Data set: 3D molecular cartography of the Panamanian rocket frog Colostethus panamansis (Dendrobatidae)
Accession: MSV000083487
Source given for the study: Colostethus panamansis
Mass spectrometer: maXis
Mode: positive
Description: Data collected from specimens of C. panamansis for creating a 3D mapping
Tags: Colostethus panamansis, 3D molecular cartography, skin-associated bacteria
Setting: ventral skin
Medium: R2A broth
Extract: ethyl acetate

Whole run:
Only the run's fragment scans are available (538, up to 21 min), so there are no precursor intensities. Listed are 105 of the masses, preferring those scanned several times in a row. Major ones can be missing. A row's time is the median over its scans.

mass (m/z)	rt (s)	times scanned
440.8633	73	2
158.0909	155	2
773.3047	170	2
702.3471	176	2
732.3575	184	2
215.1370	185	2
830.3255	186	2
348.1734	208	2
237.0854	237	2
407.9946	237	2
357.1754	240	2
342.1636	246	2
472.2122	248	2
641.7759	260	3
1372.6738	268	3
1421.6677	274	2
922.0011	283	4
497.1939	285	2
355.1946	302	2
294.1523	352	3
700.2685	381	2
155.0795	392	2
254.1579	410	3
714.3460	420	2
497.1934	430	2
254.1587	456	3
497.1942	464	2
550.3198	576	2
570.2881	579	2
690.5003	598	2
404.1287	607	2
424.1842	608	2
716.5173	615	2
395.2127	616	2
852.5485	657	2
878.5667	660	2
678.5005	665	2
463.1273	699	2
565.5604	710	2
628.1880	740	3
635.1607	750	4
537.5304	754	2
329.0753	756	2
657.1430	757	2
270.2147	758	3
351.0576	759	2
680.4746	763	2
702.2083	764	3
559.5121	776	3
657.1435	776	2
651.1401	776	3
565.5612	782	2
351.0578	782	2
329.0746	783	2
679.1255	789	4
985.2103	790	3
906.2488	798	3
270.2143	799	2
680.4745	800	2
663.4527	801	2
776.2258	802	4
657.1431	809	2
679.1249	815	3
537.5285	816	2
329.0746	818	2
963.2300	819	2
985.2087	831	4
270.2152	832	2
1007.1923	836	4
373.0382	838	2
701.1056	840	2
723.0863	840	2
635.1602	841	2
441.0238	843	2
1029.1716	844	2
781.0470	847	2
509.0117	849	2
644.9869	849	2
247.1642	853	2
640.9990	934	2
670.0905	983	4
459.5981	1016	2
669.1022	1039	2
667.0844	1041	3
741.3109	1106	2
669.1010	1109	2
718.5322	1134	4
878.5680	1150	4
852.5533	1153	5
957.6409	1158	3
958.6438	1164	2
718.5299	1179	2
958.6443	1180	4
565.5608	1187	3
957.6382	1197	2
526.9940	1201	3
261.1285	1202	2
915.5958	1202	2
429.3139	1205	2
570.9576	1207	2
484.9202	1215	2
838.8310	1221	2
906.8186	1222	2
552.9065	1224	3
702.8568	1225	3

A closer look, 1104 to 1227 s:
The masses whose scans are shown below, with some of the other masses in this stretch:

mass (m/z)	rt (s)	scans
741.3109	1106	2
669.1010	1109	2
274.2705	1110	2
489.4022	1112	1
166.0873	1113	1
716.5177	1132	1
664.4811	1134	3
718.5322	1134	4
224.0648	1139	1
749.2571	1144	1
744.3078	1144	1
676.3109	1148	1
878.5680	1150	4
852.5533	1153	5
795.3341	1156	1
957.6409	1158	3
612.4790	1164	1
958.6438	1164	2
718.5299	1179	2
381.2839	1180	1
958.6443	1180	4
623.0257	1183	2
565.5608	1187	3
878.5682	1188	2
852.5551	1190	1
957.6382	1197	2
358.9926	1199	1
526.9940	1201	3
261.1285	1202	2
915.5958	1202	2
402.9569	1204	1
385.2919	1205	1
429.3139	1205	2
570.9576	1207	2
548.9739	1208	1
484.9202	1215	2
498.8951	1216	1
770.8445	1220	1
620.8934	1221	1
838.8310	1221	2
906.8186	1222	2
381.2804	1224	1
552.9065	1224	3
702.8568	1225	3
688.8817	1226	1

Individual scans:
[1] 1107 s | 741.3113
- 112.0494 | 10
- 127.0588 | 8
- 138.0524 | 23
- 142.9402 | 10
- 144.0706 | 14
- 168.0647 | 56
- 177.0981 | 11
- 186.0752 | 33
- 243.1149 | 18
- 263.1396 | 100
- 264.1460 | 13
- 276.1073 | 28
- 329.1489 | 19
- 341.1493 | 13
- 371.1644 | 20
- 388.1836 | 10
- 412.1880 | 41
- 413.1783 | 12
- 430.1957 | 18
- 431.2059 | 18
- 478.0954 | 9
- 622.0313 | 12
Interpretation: Tentative formulas, best first: C39H50N4NaO5S2+, score 0.09. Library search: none.

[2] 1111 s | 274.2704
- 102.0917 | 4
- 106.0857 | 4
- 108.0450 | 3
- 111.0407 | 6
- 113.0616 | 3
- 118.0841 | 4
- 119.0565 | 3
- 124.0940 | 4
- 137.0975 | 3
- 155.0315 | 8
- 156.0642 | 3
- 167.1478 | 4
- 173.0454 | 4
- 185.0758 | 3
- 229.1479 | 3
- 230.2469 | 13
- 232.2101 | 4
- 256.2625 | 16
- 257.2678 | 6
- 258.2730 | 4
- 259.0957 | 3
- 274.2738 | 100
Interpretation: By mass alone: 106.0857 C4H12NO2+. Formula: undetermined. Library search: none.

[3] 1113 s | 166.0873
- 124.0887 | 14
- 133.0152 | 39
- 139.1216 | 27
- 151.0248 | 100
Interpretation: Tentative composition C9H12NO2+. Some main peaks are unassigned, so the spectrum may be mixed.

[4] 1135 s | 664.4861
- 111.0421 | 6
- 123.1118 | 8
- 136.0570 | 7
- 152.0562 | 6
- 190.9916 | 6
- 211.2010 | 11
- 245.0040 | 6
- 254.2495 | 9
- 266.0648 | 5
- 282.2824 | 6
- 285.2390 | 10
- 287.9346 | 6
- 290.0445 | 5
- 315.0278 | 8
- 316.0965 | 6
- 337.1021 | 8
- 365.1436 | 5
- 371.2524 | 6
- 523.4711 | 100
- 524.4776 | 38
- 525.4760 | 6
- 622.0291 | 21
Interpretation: Tentative composition C35H71NO8P+.
Peak formulas, by exact mass:
- 523.4711 = C33H63O4+ loss of C2H8NO4P
- 371.2524 = C17H40O6P+
- 282.2824 = C18H36NO+
- 254.2495 = C16H32NO+
- 152.0562 = C4H10NO5+

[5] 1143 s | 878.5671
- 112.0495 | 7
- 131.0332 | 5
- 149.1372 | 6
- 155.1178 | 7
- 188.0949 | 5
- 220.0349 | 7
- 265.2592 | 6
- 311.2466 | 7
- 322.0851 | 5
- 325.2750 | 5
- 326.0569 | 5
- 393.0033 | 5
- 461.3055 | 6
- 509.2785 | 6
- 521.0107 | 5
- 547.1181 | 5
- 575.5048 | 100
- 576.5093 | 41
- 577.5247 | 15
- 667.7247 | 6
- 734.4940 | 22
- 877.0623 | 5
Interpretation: Tentative composition C45H85NO13P+. A better scan would help confirm this.
Peak formulas, by exact mass:
- 734.4940 = C38H73NO10P+ loss of C7H12O3
- 577.5247 = C37H69O4+
- 575.5048 = C37H67O4+
- 325.2750 = C20H37O3+
- 131.0332 = C5H7O4+

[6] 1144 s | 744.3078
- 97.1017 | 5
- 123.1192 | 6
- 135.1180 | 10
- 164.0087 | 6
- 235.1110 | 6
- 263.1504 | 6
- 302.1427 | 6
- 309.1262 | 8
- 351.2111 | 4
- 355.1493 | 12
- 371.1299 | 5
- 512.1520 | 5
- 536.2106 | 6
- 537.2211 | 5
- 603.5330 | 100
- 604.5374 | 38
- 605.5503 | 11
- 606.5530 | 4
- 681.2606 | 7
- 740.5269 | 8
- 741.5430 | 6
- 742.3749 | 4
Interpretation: By mass alone: 135.1180 C10H15+, 97.1017 C7H13+. Formula: undetermined. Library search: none.

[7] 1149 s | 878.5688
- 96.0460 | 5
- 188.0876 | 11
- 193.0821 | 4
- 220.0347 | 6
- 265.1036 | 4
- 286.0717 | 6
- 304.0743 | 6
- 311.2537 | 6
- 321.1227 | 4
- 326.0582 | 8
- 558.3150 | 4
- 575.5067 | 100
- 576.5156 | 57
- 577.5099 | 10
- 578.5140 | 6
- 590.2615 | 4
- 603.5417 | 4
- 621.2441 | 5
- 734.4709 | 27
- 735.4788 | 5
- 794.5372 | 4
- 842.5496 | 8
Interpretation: Tentative composition C45H85NO13P+. A better scan would help confirm this.
Peak formulas, by exact mass:
- 842.5496 = C45H81NO11P+ loss of 2 H2O
- 735.4788 = C38H72O11P+ loss of C7H13NO2
- 578.5140 = C36H68NO4+
- 575.5067 = C37H67O4+
- 321.1227 = C17H22O4P+
- 265.1036 = C21H13+

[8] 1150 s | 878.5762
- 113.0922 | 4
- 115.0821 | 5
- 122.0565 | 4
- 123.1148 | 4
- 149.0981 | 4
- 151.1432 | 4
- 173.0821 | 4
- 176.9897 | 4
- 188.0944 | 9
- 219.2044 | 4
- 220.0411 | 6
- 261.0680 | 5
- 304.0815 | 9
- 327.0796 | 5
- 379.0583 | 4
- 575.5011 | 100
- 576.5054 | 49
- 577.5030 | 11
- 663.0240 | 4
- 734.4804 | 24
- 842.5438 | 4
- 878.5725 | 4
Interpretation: Tentative composition C45H85NO13P+.
Peak formulas, by exact mass:
- 878.5725 = C45H85NO13P+ (precursor)
- 734.4804 = C34H73NO13P+ loss of C11H12

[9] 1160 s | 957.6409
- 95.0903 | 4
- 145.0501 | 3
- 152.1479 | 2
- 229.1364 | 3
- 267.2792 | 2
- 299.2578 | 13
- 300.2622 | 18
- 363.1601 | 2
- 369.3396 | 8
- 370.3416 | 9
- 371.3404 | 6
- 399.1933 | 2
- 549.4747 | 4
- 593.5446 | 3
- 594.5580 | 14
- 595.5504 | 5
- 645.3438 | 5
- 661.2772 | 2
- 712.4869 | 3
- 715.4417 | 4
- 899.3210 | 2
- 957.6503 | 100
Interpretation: Tentative composition C52H94O13P+.
Peak formulas, by exact mass:
- 957.6503 = C52H94O13P+ (precursor)
- 715.4417 = C34H68O13P+
- 595.5504 = C41H71O2+
- 369.3396 = C23H45O3+
- 299.2578 = C18H35O3+
- 145.0501 = C6H9O4+

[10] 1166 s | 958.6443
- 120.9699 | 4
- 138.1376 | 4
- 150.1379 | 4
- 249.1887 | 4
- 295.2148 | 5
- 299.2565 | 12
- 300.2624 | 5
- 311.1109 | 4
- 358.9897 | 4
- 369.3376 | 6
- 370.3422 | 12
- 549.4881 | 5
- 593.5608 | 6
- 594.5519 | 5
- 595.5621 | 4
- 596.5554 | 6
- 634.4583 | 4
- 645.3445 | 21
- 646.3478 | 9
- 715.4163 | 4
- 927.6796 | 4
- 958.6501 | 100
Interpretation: Tentative composition C51H93NO13P+. A better scan would help confirm this.
Peak formulas, by exact mass:
- 715.4163 = C37H64O11P+
- 593.5608 = C42H73O+
- 549.4881 = C35H65O4+
- 369.3376 = C23H45O3+
- 311.1109 = C15H19O7+
- 299.2565 = C18H35O3+
- 120.9699 = C2H2O4P+

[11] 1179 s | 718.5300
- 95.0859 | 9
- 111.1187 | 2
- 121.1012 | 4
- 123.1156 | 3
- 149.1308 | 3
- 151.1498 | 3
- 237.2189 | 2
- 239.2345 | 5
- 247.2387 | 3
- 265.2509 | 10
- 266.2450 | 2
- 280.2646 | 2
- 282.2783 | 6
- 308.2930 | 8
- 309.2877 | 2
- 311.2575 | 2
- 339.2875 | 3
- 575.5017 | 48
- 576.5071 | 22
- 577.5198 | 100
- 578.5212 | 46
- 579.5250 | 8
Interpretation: Tentative formulas, best first: C42H72NO8+, score 0.15. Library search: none.

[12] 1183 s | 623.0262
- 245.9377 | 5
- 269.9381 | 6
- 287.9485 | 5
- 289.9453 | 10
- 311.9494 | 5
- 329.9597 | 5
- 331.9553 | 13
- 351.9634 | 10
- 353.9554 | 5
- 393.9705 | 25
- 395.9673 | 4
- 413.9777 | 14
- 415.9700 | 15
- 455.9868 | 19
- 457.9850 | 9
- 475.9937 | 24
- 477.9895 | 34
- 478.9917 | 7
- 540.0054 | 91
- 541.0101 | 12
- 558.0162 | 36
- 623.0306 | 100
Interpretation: Likely inorganic or metal-containing ion.

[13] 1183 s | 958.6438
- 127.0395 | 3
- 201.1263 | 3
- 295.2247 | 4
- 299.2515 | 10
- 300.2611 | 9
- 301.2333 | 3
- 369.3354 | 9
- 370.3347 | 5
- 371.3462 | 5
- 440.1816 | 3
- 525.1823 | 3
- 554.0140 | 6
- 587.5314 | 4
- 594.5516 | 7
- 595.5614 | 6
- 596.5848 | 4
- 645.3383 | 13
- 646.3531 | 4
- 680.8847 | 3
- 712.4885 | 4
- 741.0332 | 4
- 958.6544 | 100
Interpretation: Tentative composition C51H93NO13P+.
Peak formulas, by exact mass:
- 646.3531 = C28H57NO13P+
- 645.3383 = C32H54O11P+
- 370.3347 = C22H44NO3+
- 369.3354 = C23H45O3+
- 295.2247 = C18H31O3+
- 201.1263 = C14H17O+
- 127.0395 = C6H7O3+

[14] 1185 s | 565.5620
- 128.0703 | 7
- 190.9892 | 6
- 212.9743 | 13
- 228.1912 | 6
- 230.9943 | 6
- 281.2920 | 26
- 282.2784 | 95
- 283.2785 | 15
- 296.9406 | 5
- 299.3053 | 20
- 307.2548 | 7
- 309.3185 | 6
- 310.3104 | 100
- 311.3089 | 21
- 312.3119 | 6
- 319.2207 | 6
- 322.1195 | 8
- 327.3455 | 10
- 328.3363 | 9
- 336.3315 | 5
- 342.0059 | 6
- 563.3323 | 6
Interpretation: Tentatively N-[2-(hexadecanoylamino)ethyl]octadecanamide, CCCCCCCCCCCCCCCCCC(=O)NCCNC(=O)CCCCCCCCCCCCCCC or a related isomer (C36H72N2O2, [M+H]+). A better scan would help confirm this.
Peak formulas, by exact mass:
- 311.3089 = C19H39N2O+
- 310.3104 = C20H40NO+
- 309.3185 = C21H41O+
- 299.3053 = C18H39N2O+
- 282.2784 = C18H36NO+
- 281.2920 = C18H37N2+
- 128.0703 = C6H10NO2+

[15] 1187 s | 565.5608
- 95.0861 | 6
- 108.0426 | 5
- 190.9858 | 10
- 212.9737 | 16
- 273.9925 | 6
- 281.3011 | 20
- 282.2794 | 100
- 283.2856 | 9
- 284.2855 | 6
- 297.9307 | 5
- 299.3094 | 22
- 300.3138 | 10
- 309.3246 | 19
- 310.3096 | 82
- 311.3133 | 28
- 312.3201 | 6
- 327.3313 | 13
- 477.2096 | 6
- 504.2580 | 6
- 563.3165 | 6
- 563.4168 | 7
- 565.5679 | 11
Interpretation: Tentatively N-[2-(hexadecanoylamino)ethyl]octadecanamide, CCCCCCCCCCCCCCCCCC(=O)NCCNC(=O)CCCCCCCCCCCCCCC or a related isomer (C36H72N2O2, [M+H]+). A better scan would help confirm this.
Peak formulas, by exact mass:
- 565.5679 = C36H73N2O2+ (precursor)
- 310.3096 = C20H40NO+
- 309.3246 = C20H41N2+
- 282.2794 = C18H36NO+
- 108.0426 = C6H6NO+
- 95.0861 = C7H11+

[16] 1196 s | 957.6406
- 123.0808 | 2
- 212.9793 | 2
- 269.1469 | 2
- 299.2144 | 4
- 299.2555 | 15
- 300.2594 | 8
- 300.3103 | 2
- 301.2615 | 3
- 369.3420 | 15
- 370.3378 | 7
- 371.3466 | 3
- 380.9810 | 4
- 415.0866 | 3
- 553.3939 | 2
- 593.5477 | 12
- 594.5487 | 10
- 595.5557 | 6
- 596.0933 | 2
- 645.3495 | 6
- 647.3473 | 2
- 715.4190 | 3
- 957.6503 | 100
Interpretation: Tentatively the lipid PI 43:4 (C52H93O13P, [M+H]+).
Peak formulas, by exact mass:
- 957.6503 = C52H94O13P+ (precursor)
- 553.3939 = C28H57O10+
- 299.2555 = C18H35O3+
- 212.9793 = C4H6O8P+
- 123.0808 = C8H11O+

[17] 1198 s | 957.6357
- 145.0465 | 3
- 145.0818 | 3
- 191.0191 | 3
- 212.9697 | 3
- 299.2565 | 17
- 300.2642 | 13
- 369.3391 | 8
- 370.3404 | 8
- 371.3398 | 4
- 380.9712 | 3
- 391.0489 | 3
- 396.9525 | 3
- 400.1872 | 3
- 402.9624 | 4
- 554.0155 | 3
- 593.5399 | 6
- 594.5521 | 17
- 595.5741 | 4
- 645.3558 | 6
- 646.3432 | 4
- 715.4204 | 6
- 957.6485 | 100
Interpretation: Tentatively the lipid PI 43:4 (C52H93O13P, [M+H]+). A better scan would help confirm this.
Peak formulas, by exact mass:
- 957.6485 = C52H94O13P+ (precursor)
- 369.3391 = C23H45O3+
- 299.2565 = C18H35O3+
- 191.0191 = C6H7O7+

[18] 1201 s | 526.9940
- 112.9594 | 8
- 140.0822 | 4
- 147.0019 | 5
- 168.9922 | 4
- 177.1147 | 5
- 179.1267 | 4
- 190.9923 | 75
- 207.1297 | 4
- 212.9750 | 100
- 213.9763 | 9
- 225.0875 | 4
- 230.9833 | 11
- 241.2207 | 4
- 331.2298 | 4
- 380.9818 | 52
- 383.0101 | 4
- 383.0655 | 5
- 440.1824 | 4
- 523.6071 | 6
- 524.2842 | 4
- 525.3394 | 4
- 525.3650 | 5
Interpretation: Likely inorganic or metal-containing ion.

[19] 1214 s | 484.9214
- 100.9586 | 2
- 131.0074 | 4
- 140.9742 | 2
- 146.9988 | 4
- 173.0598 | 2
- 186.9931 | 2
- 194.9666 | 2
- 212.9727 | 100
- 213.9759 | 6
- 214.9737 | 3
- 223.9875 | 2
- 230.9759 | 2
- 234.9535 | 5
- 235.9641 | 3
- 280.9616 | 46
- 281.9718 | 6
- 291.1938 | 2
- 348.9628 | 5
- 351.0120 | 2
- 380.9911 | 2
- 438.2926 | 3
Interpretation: Likely inorganic or metal-containing ion.

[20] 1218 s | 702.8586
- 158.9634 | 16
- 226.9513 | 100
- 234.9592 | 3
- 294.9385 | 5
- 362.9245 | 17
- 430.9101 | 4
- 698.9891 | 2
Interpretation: Likely salt cluster ion.

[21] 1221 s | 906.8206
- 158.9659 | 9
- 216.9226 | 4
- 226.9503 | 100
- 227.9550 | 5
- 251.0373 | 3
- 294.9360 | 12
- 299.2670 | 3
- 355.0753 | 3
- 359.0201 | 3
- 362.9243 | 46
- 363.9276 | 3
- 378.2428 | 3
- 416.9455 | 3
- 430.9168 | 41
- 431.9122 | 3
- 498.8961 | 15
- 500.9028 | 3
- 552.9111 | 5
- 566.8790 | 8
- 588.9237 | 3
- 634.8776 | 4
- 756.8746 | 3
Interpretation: Likely salt cluster ion.

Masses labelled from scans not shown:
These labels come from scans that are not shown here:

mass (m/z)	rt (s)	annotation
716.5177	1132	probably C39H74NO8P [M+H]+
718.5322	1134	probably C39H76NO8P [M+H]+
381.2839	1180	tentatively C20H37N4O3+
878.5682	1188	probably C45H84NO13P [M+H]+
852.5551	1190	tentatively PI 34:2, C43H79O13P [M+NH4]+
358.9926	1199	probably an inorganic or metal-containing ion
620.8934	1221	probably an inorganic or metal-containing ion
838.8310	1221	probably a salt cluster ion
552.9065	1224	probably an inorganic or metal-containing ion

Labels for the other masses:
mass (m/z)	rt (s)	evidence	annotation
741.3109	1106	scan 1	unassigned
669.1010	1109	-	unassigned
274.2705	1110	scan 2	unassigned
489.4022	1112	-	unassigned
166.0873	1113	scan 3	tentatively C9H12NO2+ (the spectrum may be mixed)
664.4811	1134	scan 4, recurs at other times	tentatively C35H71NO8P+ (perhaps background, or a peak's tail)
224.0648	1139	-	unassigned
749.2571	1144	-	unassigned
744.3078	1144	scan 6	unassigned
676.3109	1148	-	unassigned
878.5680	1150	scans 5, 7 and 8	tentatively C45H85NO13P+
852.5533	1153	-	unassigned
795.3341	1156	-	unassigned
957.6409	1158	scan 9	tentatively C52H94O13P+
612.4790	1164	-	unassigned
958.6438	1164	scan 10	tentatively C51H93NO13P+
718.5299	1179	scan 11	unassigned
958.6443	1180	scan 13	tentatively C51H93NO13P+
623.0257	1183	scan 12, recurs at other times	probably an inorganic or metal-containing ion (perhaps background, or a peak's tail)
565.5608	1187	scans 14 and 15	tentatively N-[2-(hexadecanoylamino)ethyl]octadecanamide or an isomer, C36H72N2O2 [M+H]+, usually a lab contaminant
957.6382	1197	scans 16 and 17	tentatively PI 43:4, C52H93O13P [M+H]+
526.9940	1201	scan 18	probably an inorganic or metal-containing ion
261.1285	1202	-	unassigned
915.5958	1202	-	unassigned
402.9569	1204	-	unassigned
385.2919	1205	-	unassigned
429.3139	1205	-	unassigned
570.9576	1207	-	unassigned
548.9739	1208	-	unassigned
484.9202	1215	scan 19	probably an inorganic or metal-containing ion
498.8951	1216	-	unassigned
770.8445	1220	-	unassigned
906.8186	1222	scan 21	probably a salt cluster ion
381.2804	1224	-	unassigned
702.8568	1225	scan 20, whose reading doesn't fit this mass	unassigned
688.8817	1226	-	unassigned